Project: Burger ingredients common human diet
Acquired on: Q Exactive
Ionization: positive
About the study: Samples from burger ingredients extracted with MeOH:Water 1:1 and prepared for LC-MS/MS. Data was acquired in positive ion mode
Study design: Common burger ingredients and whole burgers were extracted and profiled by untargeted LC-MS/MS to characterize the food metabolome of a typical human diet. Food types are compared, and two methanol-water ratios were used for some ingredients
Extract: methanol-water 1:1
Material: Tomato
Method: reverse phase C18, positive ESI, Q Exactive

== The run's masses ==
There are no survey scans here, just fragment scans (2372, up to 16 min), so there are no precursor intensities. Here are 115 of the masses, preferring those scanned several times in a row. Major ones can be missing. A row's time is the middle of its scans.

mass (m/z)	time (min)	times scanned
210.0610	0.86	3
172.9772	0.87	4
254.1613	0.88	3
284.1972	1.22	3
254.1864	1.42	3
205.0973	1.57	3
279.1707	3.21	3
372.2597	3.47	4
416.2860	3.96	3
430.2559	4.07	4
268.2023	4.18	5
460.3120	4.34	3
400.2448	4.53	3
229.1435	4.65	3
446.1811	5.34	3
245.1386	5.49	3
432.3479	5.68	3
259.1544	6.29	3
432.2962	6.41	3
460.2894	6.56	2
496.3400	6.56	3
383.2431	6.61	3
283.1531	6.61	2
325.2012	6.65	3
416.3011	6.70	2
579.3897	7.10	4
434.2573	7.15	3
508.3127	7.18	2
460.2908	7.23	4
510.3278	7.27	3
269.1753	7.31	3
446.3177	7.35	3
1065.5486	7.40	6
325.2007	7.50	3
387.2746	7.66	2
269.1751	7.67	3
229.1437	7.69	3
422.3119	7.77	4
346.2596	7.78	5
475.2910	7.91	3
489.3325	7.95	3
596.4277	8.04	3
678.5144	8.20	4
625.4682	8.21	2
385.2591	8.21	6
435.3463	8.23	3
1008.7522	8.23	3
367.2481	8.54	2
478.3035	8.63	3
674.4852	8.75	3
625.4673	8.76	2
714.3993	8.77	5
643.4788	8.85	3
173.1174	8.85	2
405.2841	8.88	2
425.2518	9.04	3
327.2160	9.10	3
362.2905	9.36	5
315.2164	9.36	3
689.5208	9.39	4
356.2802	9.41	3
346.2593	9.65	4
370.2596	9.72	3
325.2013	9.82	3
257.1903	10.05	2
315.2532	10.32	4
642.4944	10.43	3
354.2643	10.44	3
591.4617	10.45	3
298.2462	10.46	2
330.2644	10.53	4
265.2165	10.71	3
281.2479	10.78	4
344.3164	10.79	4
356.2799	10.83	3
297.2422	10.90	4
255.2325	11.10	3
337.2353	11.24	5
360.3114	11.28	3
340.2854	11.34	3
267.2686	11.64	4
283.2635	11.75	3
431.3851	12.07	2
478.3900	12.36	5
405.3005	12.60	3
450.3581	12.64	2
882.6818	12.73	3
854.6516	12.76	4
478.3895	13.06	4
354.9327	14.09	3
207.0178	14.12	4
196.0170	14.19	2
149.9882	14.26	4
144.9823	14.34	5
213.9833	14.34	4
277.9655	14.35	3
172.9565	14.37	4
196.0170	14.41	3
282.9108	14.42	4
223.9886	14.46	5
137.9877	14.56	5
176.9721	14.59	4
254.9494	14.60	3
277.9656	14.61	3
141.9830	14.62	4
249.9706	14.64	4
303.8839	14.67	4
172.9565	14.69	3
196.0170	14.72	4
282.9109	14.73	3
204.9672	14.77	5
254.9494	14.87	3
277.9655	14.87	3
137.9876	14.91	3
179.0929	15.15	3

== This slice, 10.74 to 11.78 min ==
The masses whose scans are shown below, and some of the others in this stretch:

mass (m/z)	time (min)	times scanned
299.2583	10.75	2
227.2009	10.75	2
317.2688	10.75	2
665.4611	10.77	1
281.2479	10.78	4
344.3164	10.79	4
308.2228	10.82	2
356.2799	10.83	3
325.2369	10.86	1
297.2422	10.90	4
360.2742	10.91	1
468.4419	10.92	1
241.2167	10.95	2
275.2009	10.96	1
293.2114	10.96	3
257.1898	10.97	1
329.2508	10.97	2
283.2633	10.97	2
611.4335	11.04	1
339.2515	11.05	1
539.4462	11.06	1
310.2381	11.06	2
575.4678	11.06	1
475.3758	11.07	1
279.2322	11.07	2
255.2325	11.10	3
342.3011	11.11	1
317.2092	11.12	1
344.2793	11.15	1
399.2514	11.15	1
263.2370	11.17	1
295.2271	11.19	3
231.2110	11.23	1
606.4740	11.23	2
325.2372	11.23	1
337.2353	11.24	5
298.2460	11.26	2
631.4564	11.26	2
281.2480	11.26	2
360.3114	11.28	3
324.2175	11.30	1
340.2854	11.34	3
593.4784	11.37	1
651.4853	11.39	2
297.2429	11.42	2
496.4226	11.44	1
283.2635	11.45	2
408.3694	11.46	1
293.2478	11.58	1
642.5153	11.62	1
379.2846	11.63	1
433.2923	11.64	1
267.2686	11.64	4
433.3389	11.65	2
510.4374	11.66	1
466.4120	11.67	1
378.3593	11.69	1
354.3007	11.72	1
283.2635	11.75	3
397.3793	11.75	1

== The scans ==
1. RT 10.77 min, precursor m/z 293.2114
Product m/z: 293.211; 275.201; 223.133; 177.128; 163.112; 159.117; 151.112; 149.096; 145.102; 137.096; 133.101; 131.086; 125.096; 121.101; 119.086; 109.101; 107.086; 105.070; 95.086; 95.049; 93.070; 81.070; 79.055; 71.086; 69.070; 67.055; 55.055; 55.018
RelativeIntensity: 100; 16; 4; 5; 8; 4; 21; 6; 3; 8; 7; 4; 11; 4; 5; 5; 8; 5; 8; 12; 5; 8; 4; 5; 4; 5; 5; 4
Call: Composition C18H29O3+; not identified further.
Fragment ions:
  55.018 C3H3O+
  55.055 C4H7+
  67.055 C5H7+
  69.070 C5H9+
  71.086 C5H11+
  79.055 C6H7+
  81.070 C6H9+
  93.070 C7H9+
  95.049 C6H7O+
  95.086 C7H11+
  105.070 C8H9+
  107.086 C8H11+
  109.101 C8H13+
  119.086 C9H11+
  125.096 C8H13O+
  131.086 C10H11+
  133.101 C10H13+
  137.096 C9H13O+
  145.102 C11H13+
  149.096 C10H13O+
  151.112 C10H15O+
  159.117 C12H15+
  163.112 C11H15O+
  177.128 C12H17O+
  223.133 C13H19O3+ loss of C5H10
  275.201 C18H27O2+ loss of H2O
  293.211 C18H29O3+ (precursor)

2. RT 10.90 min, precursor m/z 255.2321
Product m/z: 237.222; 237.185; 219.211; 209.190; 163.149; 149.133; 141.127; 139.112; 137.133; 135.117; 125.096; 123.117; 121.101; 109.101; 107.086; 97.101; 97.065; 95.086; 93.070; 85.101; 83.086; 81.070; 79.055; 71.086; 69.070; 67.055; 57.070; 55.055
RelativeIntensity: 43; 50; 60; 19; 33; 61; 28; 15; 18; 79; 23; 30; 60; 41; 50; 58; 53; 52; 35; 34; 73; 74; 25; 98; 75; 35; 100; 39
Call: Composition C16H31O2+; not identified further. Class: Fatty Acyls.
Fragment ions:
  55.055 C4H7+
  57.070 C4H9+
  67.055 C5H7+
  69.070 C5H9+
  71.086 C5H11+
  79.055 C6H7+
  81.070 C6H9+
  83.086 C6H11+
  85.101 C6H13+
  93.070 C7H9+
  95.086 C7H11+
  97.065 C6H9O+
  97.101 C7H13+
  107.086 C8H11+
  109.101 C8H13+
  123.117 C9H15+
  125.096 C8H13O+
  135.117 C10H15+
  137.133 C10H17+
  139.112 C9H15O+
  141.127 C9H17O+
  209.190 C14H25O+ loss of C2H6O
  219.211 C16H27+ loss of 2 H2O
  237.222 C16H29O+ loss of H2O

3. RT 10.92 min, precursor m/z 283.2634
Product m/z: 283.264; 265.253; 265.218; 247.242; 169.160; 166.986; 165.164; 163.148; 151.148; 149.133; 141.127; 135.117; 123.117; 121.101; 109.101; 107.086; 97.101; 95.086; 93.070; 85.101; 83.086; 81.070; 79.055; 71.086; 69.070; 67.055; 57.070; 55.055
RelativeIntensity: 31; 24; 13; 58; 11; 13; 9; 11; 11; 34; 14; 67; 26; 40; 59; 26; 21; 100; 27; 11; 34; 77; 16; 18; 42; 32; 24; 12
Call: Composition C18H35O2+; not identified further.
Fragment ions:
  55.055 C4H7+
  57.070 C4H9+
  67.055 C5H7+
  69.070 C5H9+
  71.086 C5H11+
  79.055 C6H7+
  81.070 C6H9+
  83.086 C6H11+
  85.101 C6H13+
  93.070 C7H9+
  95.086 C7H11+
  97.101 C7H13+
  107.086 C8H11+
  109.101 C8H13+
  123.117 C9H15+
  135.117 C10H15+
  141.127 C9H17O+
  149.133 C11H17+
  151.148 C11H19+
  165.164 C12H21+
  169.160 C11H21O+
  247.242 C18H31+ loss of 2 H2O
  265.253 C18H33O+ loss of H2O
  283.264 C18H35O2+ (precursor)

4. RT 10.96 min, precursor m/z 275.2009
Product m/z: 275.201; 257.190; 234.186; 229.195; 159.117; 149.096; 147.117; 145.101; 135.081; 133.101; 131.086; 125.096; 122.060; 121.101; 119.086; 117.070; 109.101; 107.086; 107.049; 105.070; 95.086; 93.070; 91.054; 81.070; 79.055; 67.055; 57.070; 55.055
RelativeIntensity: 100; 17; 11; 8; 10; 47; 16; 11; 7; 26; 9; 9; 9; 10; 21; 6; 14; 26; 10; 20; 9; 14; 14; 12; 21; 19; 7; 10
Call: Composition C18H27O2+; not identified further.
Fragment ions:
  55.055 C4H7+
  57.070 C4H9+
  67.055 C5H7+
  79.055 C6H7+
  81.070 C6H9+
  91.054 C7H7+
  93.070 C7H9+
  95.086 C7H11+
  105.070 C8H9+
  107.049 C7H7O+
  107.086 C8H11+
  109.101 C8H13+
  117.070 C9H9+
  119.086 C9H11+
  125.096 C8H13O+
  131.086 C10H11+
  133.101 C10H13+
  135.081 C9H11O+
  145.101 C11H13+
  147.117 C11H15+
  149.096 C10H13O+
  159.117 C12H15+
  229.195 C17H25+ loss of CH2O2
  257.190 C18H25O+ loss of H2O
  275.201 C18H27O2+ (precursor)

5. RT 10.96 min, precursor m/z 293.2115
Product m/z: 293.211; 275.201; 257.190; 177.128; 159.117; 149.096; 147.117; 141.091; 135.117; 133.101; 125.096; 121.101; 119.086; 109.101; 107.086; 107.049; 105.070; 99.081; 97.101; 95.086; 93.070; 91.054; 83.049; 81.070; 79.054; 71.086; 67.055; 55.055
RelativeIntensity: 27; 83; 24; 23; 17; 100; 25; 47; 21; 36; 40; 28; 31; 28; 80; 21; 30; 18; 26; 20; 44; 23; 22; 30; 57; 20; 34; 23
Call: Composition C18H29O3+; not identified further.
Fragment ions:
  55.055 C4H7+
  67.055 C5H7+
  71.086 C5H11+
  79.054 C6H7+
  81.070 C6H9+
  83.049 C5H7O+
  91.054 C7H7+
  93.070 C7H9+
  95.086 C7H11+
  97.101 C7H13+
  99.081 C6H11O+
  105.070 C8H9+
  107.049 C7H7O+
  107.086 C8H11+
  109.101 C8H13+
  119.086 C9H11+
  125.096 C8H13O+
  133.101 C10H13+
  135.117 C10H15+
  141.091 C8H13O2+
  147.117 C11H15+
  149.096 C10H13O+
  159.117 C12H15+
  177.128 C12H17O+
  257.190 C18H25O+ loss of 2 H2O
  275.201 C18H27O2+ loss of H2O
  293.211 C18H29O3+ (precursor)

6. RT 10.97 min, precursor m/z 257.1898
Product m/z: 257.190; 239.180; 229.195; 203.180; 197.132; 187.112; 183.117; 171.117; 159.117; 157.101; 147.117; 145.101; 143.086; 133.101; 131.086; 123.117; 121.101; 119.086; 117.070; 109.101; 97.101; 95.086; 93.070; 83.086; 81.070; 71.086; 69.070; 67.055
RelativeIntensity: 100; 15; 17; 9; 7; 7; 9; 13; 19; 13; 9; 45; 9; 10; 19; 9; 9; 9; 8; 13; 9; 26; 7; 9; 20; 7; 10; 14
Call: Composition C18H25O+; not identified further.
Fragment ions:
  67.055 C5H7+
  69.070 C5H9+
  71.086 C5H11+
  81.070 C6H9+
  83.086 C6H11+
  93.070 C7H9+
  95.086 C7H11+
  97.101 C7H13+
  109.101 C8H13+
  117.070 C9H9+
  119.086 C9H11+
  123.117 C9H15+
  131.086 C10H11+
  133.101 C10H13+
  143.086 C11H11+
  145.101 C11H13+
  147.117 C11H15+
  157.101 C12H13+
  159.117 C12H15+ loss of C6H10O
  171.117 C13H15+ loss of C5H10O
  183.117 C14H15+ loss of C4H10O
  187.112 C13H15O+ loss of C5H10
  197.132 C15H17+ loss of C3H8O
  203.180 C15H23+ loss of C3H2O
  229.195 C17H25+ loss of CO
  239.180 C18H23+ loss of H2O
  257.190 C18H25O+ (precursor)

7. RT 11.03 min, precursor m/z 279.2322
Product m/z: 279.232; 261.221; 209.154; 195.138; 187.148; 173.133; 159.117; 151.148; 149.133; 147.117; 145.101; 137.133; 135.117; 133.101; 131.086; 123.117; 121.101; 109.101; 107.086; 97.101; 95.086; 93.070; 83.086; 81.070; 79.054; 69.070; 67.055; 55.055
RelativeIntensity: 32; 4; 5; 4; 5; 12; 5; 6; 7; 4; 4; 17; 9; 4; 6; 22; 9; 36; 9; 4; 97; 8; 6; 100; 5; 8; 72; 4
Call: Composition C18H31O2+; not identified further.
Fragment ions:
  55.055 C4H7+
  67.055 C5H7+
  69.070 C5H9+
  79.054 C6H7+
  81.070 C6H9+
  83.086 C6H11+
  93.070 C7H9+
  95.086 C7H11+
  107.086 C8H11+
  109.101 C8H13+
  123.117 C9H15+
  131.086 C10H11+
  133.101 C10H13+
  135.117 C10H15+
  137.133 C10H17+
  147.117 C11H15+
  149.133 C11H17+
  151.148 C11H19+
  209.154 C13H21O2+ loss of C5H10
  279.232 C18H31O2+ (precursor)

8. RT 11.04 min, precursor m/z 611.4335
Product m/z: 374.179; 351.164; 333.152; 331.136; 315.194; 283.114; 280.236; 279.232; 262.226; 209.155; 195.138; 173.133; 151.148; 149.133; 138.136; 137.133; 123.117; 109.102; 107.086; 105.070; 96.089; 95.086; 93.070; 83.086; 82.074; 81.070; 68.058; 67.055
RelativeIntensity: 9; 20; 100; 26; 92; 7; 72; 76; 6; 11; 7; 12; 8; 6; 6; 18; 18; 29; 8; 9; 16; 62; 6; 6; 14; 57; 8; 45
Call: By mass alone: 173.133 C13H17+, 151.148 C11H19+, 149.133 C11H17+, 137.133 C10H17+, 123.117 C9H15+, 109.102 C8H13+, 107.086 C8H11+, 105.070 C8H9+, 95.086 C7H11+, 93.070 C7H9+, 83.086 C6H11+, 81.070 C6H9+, 67.055 C5H7+. Formula: undetermined. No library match.

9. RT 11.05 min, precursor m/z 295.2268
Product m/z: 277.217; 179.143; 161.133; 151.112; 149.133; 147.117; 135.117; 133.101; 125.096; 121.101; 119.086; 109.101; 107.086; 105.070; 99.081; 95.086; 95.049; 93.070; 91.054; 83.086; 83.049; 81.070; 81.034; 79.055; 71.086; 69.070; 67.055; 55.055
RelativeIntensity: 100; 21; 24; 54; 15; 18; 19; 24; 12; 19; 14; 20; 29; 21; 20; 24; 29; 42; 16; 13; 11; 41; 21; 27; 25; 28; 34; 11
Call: Composition C18H31O3+; not identified further. Class: Fatty Acyls.
Fragment ions:
  55.055 C4H7+
  67.055 C5H7+
  69.070 C5H9+
  71.086 C5H11+
  79.055 C6H7+
  81.034 C5H5O+
  81.070 C6H9+
  83.049 C5H7O+
  83.086 C6H11+
  91.054 C7H7+
  93.070 C7H9+
  95.049 C6H7O+
  95.086 C7H11+
  99.081 C6H11O+
  105.070 C8H9+
  107.086 C8H11+
  109.101 C8H13+
  119.086 C9H11+
  125.096 C8H13O+
  133.101 C10H13+
  135.117 C10H15+
  147.117 C11H15+
  149.133 C11H17+
  151.112 C10H15O+
  161.133 C12H17+
  179.143 C12H19O+
  277.217 C18H29O2+ loss of H2O

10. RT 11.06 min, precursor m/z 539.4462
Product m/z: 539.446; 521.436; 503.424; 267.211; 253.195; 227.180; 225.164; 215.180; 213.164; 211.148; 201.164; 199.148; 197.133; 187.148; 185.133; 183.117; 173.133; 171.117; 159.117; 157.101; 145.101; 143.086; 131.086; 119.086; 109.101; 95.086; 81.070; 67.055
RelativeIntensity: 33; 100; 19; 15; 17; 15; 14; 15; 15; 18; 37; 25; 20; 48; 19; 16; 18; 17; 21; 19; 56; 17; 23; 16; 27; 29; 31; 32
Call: Tentative composition C36H59O3+.
Fragment ions:
  67.055 C5H7+
  81.070 C6H9+
  95.086 C7H11+
  109.101 C8H13+
  119.086 C9H11+
  131.086 C10H11+
  143.086 C11H11+
  145.101 C11H13+
  157.101 C12H13+
  159.117 C12H15+
  171.117 C13H15+
  173.133 C13H17+
  183.117 C14H15+
  185.133 C14H17+
  187.148 C14H19+
  197.133 C15H17+
  199.148 C15H19+
  201.164 C15H21+
  211.148 C16H19+
  213.164 C16H21+
  215.180 C16H23+
  225.164 C17H21+
  227.180 C17H23+
  253.195 C19H25+
  267.211 C20H27+
  503.424 C36H55O+ loss of 2 H2O
  521.436 C36H57O2+ loss of H2O
  539.446 C36H59O3+ (precursor)

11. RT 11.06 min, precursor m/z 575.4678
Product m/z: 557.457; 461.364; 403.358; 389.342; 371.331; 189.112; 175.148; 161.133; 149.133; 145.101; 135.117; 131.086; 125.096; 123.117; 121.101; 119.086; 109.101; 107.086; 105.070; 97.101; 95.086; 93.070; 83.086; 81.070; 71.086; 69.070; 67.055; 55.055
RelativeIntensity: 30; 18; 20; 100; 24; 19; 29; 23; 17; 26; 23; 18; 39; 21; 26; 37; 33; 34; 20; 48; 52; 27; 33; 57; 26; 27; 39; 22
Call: Tentative composition C36H63O5+. This ion alone may not settle the call.
Fragment ions:
  55.055 C4H7+
  67.055 C5H7+
  69.070 C5H9+
  71.086 C5H11+
  81.070 C6H9+
  83.086 C6H11+
  93.070 C7H9+
  95.086 C7H11+
  97.101 C7H13+
  105.070 C8H9+
  107.086 C8H11+
  109.101 C8H13+
  119.086 C9H11+
  123.117 C9H15+
  125.096 C8H13O+
  131.086 C10H11+
  135.117 C10H15+
  145.101 C11H13+
  149.133 C11H17+
  161.133 C12H17+
  175.148 C13H19+
  189.112 C9H17O4+
  371.331 C26H43O+
  389.342 C26H45O2+
  403.358 C27H47O2+
  461.364 C29H49O4+
  557.457 C36H61O4+ loss of H2O

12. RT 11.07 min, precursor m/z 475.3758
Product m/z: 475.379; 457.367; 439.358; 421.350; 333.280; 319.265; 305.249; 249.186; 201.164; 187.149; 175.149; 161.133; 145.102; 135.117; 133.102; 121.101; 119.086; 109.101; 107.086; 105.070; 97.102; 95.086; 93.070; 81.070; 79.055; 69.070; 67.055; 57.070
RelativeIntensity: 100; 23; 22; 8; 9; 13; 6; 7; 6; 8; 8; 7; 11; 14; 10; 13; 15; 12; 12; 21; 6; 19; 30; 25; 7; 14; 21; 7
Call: By mass alone: 145.102 C11H13+, 135.117 C10H15+, 133.102 C10H13+, 119.086 C9H11+, 109.101 C8H13+, 107.086 C8H11+, 105.070 C8H9+, 97.102 C7H13+, 95.086 C7H11+, 93.070 C7H9+, 81.070 C6H9+, 79.055 C6H7+, 69.070 C5H9+, 67.055 C5H7+, 57.070 C4H9+. Tentative formulas, best first: C28H52NaO4+, score 0.28. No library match.

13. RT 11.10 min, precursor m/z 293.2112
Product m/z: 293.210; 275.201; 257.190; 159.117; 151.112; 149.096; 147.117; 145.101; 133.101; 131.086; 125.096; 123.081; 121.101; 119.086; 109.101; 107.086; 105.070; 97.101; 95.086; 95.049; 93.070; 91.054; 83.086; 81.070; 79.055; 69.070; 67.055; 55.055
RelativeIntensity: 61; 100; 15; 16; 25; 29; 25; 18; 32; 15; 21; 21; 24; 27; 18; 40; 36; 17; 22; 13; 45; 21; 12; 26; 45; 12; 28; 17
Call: Composition C18H29O3+; not identified further.
Fragment ions:
  55.055 C4H7+
  67.055 C5H7+
  69.070 C5H9+
  79.055 C6H7+
  81.070 C6H9+
  83.086 C6H11+
  91.054 C7H7+
  93.070 C7H9+
  95.049 C6H7O+
  95.086 C7H11+
  97.101 C7H13+
  105.070 C8H9+
  107.086 C8H11+
  109.101 C8H13+
  119.086 C9H11+
  123.081 C8H11O+
  125.096 C8H13O+
  131.086 C10H11+
  133.101 C10H13+
  145.101 C11H13+
  147.117 C11H15+
  149.096 C10H13O+
  151.112 C10H15O+
  159.117 C12H15+
  257.190 C18H25O+ loss of 2 H2O
  275.201 C18H27O2+ loss of H2O
  293.210 C18H29O3+ (precursor)

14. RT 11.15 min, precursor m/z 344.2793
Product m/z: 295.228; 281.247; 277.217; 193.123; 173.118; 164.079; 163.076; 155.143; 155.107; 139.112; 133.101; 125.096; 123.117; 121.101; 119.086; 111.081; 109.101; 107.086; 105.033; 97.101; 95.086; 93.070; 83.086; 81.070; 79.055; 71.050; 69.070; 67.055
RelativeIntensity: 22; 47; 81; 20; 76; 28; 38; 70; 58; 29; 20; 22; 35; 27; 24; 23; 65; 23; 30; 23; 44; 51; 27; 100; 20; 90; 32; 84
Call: Composition C19H38NO4+; not identified further. Class: Fatty Acyls.
Fragment ions:
  67.055 C5H7+
  69.070 C5H9+
  71.050 C4H7O+
  79.055 C6H7+
  81.070 C6H9+
  83.086 C6H11+
  93.070 C7H9+
  95.086 C7H11+
  97.101 C7H13+
  105.033 C7H5O+
  107.086 C8H11+
  109.101 C8H13+
  111.081 C7H11O+
  119.086 C9H11+
  123.117 C9H15+
  125.096 C8H13O+
  133.101 C10H13+
  139.112 C9H15O+
  155.107 C9H15O2+
  155.143 C10H19O+
  163.076 C10H11O2+
  173.118 C9H17O3+
  277.217 C18H29O2+
  281.247 C18H33O2+ loss of CH5NO2
  295.228 C18H31O3+

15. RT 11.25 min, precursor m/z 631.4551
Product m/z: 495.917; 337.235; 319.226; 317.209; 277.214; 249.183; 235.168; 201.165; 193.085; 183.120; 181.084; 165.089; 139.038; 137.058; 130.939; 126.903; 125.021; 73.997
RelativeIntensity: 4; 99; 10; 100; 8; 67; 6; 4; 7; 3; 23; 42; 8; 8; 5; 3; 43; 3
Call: Formula: undetermined. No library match.

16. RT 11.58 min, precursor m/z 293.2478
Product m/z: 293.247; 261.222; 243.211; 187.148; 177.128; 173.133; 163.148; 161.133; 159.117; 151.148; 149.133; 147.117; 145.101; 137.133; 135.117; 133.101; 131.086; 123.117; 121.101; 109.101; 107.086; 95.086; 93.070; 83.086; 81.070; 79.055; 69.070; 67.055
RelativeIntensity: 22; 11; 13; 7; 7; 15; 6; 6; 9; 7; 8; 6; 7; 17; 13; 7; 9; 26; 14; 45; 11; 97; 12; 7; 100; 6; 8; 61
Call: A weak lead: FA 18:3 methyl ester, C19H32O2, [M+H]+.
Fragment ions:
  67.055 C5H7+
  69.070 C5H9+
  79.055 C6H7+
  81.070 C6H9+
  83.086 C6H11+
  93.070 C7H9+
  95.086 C7H11+
  107.086 C8H11+
  109.101 C8H13+
  123.117 C9H15+
  131.086 C10H11+
  133.101 C10H13+
  135.117 C10H15+
  137.133 C10H17+
  145.101 C11H13+
  147.117 C11H15+
  149.133 C11H17+
  151.148 C11H19+
  159.117 C12H15+
  161.133 C12H17+
  163.148 C12H19+
  177.128 C12H17O+
  243.211 C18H27+
  261.222 C18H29O+ loss of CH4O
  293.247 C19H33O2+ (precursor)

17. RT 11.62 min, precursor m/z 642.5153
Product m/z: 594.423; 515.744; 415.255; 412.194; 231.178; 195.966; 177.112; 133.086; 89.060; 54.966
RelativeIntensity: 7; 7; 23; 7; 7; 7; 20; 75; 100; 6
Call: Ion C33H72NO10+, likely [M+NH4]+ of C33H68O10; structure open.
Possible structures for C33H68O10 [M+NH4]+ (probability):
  0.46 CCCCCCCCCCCCCCCOCCOCCOCCOCCOCCOCCOCCOCCOCCO
  0.03 CCCCCCCCCCCCCC(C)OCCOCCOCCOCCOCCOCCOCCOCCOCCO (in silico)
  0.51 other
Fragment ions:
  89.060 C4H9O2+
  133.086 C6H13O3+
  177.112 C8H17O4+
  415.255 C18H39O10+

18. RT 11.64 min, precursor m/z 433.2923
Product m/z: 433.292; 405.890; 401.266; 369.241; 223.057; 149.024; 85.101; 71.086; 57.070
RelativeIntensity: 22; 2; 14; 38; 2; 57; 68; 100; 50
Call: Mass differences fit CH4O to 401.266. By mass alone: 85.101 C6H13+, 71.086 C5H11+, 57.070 C4H9+. Tentative formulas, best first: C24H42NaO5+, score 0.11. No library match.

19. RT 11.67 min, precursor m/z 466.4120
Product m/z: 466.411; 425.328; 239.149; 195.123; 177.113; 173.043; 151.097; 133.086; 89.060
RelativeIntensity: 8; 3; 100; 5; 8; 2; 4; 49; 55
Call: Ion C25H56NO6+, likely [M+NH4]+ of C25H52O6; structure open.
Possible structures for C25H52O6 [M+NH4]+ (probability):
  0.29 CCCCCCCCCCCCCCCOCCOCCOCCOCCOCCO
  0.06 CCCCCCCCCCCCCC(C)OCCOCCOCCOCCOCCO (in silico)
  0.65 other
Fragment ions:
  195.123 C8H19O5+
  239.149 C10H23O6+
  466.411 C25H56NO6+ (precursor)

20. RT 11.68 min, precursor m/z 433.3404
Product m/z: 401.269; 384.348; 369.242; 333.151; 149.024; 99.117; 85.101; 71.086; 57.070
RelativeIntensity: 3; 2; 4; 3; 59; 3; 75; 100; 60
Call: By mass alone: 85.101 C6H13+, 71.086 C5H11+, 57.070 C4H9+. Formula: undetermined. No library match.

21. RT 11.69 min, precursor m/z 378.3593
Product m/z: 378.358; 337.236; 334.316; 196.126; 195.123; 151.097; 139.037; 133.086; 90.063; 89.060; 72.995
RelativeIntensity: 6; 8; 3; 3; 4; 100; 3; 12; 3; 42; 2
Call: Tentative composition C21H48NO4+.
Possible structures for C21H44O4 [M+NH4]+ (probability):
  0.47 2-[2-(2-pentadecoxyethoxy)ethoxy]ethanol, CCCCCCCCCCCCCCCOCCOCCOCCO
  0.53 other
Fragment ions:
  151.097 C6H15O4+
  378.358 C21H48NO4+ (precursor)

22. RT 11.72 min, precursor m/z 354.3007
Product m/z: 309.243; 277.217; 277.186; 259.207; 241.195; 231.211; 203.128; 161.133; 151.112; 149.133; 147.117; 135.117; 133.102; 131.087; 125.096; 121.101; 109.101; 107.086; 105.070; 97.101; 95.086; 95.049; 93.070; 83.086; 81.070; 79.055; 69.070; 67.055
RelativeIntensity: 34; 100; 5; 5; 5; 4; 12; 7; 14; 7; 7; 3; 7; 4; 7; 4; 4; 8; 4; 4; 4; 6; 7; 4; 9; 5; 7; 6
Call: A weak lead: FA 21:3;O, C21H36O3, [M+NH4]+.
Fragment ions:
  67.055 C5H7+
  69.070 C5H9+
  79.055 C6H7+
  81.070 C6H9+
  83.086 C6H11+
  93.070 C7H9+
  95.049 C6H7O+
  97.101 C7H13+
  105.070 C8H9+
  107.086 C8H11+
  125.096 C8H13O+
  133.102 C10H13+
  147.117 C11H15+
  149.133 C11H17+
  151.112 C10H15O+
  161.133 C12H17+
  241.195 C18H25+
  259.207 C18H27O+
  277.217 C18H29O2+
  309.243 C19H33O3+ loss of C2H7N

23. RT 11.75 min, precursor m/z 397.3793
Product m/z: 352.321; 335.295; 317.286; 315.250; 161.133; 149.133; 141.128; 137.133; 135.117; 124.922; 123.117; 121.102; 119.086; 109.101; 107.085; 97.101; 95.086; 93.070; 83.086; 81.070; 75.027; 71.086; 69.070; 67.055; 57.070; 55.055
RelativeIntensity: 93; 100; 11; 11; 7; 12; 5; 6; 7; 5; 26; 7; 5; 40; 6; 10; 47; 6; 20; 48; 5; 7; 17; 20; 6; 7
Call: Mass differences fit C2H7N to 352.321. By mass alone: 161.133 C12H17+, 149.133 C11H17+, 141.128 C9H17O+, 137.133 C10H17+, 135.117 C10H15+, 123.117 C9H15+, 119.086 C9H11+, 109.101 C8H13+, 107.085 C8H11+, 97.101 C7H13+, 95.086 C7H11+, 93.070 C7H9+, 83.086 C6H11+, 81.070 C6H9+, 71.086 C5H11+, 69.070 C5H9+, 67.055 C5H7+, 57.070 C4H9+, 55.055 C4H7+. Tentative formulas, best first: C24H49N2O2+, score 0.37. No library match.

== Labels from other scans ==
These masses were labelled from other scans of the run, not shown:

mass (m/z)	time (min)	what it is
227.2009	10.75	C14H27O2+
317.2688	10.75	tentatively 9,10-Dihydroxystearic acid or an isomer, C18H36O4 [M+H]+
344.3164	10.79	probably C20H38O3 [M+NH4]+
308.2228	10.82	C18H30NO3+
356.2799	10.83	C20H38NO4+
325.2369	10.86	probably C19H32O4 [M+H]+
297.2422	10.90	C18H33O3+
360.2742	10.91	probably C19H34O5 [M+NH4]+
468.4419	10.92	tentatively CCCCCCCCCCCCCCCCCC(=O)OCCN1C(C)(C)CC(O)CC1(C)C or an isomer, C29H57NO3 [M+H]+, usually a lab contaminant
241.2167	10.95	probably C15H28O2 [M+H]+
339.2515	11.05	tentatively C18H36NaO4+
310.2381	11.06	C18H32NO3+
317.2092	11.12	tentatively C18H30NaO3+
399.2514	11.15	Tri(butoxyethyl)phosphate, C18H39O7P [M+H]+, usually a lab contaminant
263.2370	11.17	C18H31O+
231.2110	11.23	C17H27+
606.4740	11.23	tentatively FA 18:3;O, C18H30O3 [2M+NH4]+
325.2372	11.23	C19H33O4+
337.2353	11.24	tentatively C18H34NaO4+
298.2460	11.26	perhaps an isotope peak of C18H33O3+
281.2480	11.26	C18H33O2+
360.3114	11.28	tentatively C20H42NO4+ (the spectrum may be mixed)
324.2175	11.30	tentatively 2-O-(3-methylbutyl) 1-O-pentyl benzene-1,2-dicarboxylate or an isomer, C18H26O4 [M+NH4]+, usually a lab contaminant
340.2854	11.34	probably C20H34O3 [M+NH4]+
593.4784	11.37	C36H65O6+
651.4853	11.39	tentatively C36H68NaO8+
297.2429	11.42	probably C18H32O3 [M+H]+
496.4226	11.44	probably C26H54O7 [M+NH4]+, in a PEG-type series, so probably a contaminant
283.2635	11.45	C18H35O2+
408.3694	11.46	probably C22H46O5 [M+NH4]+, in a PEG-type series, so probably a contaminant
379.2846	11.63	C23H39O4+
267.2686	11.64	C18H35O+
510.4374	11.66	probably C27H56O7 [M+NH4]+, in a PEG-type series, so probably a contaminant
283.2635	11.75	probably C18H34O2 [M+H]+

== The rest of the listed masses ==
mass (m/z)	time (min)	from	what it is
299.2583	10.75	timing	probably [M+H-H2O]+ of the molecule that gives 317.2688 (tentatively 9,10-Dihydroxystearic acid or an isomer)
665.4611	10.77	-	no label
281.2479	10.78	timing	probably [M+H-2H2O]+ of the molecule that gives 317.2688 (tentatively 9,10-Dihydroxystearic acid or an isomer)
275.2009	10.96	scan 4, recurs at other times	C18H27O2+ (perhaps background, or a peak's tail)
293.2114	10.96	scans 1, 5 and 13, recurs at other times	C18H29O3+ (perhaps background, or a peak's tail)
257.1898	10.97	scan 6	C18H25O+
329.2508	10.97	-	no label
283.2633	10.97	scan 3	C18H35O2+
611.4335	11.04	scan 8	no label
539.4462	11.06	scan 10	tentatively C36H59O3+
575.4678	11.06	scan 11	tentatively C36H63O5+
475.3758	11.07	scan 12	no label
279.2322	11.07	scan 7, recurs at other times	C18H31O2+ (perhaps background, or a peak's tail)
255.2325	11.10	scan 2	C16H31O2+
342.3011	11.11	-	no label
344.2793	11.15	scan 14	C19H38NO4+
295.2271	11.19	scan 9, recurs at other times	C18H31O3+ (perhaps background, or a peak's tail)
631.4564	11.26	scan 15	no label
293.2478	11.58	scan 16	tentatively FA 18:3 methyl ester, C19H32O2 [M+H]+
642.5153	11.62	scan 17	probably C33H68O10 [M+NH4]+, in a PEG-type series, so probably a contaminant
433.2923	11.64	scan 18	no label
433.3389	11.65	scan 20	no label
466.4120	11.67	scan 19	probably C25H52O6 [M+NH4]+, in a PEG-type series, so probably a contaminant
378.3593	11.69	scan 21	tentatively C21H48NO4+, in a PEG-type series, so probably a contaminant
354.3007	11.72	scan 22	tentatively FA 21:3;O, C21H36O3 [M+NH4]+
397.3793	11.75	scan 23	no label

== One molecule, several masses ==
- At 10.75 min, 3 masses probably come from one molecule, tentatively 9,10-Dihydroxystearic acid or an isomer (C18H36O4): 317.2688 [M+H]+, 299.2583 [M+H-H2O]+ and 281.2479 [M+H-2H2O]+.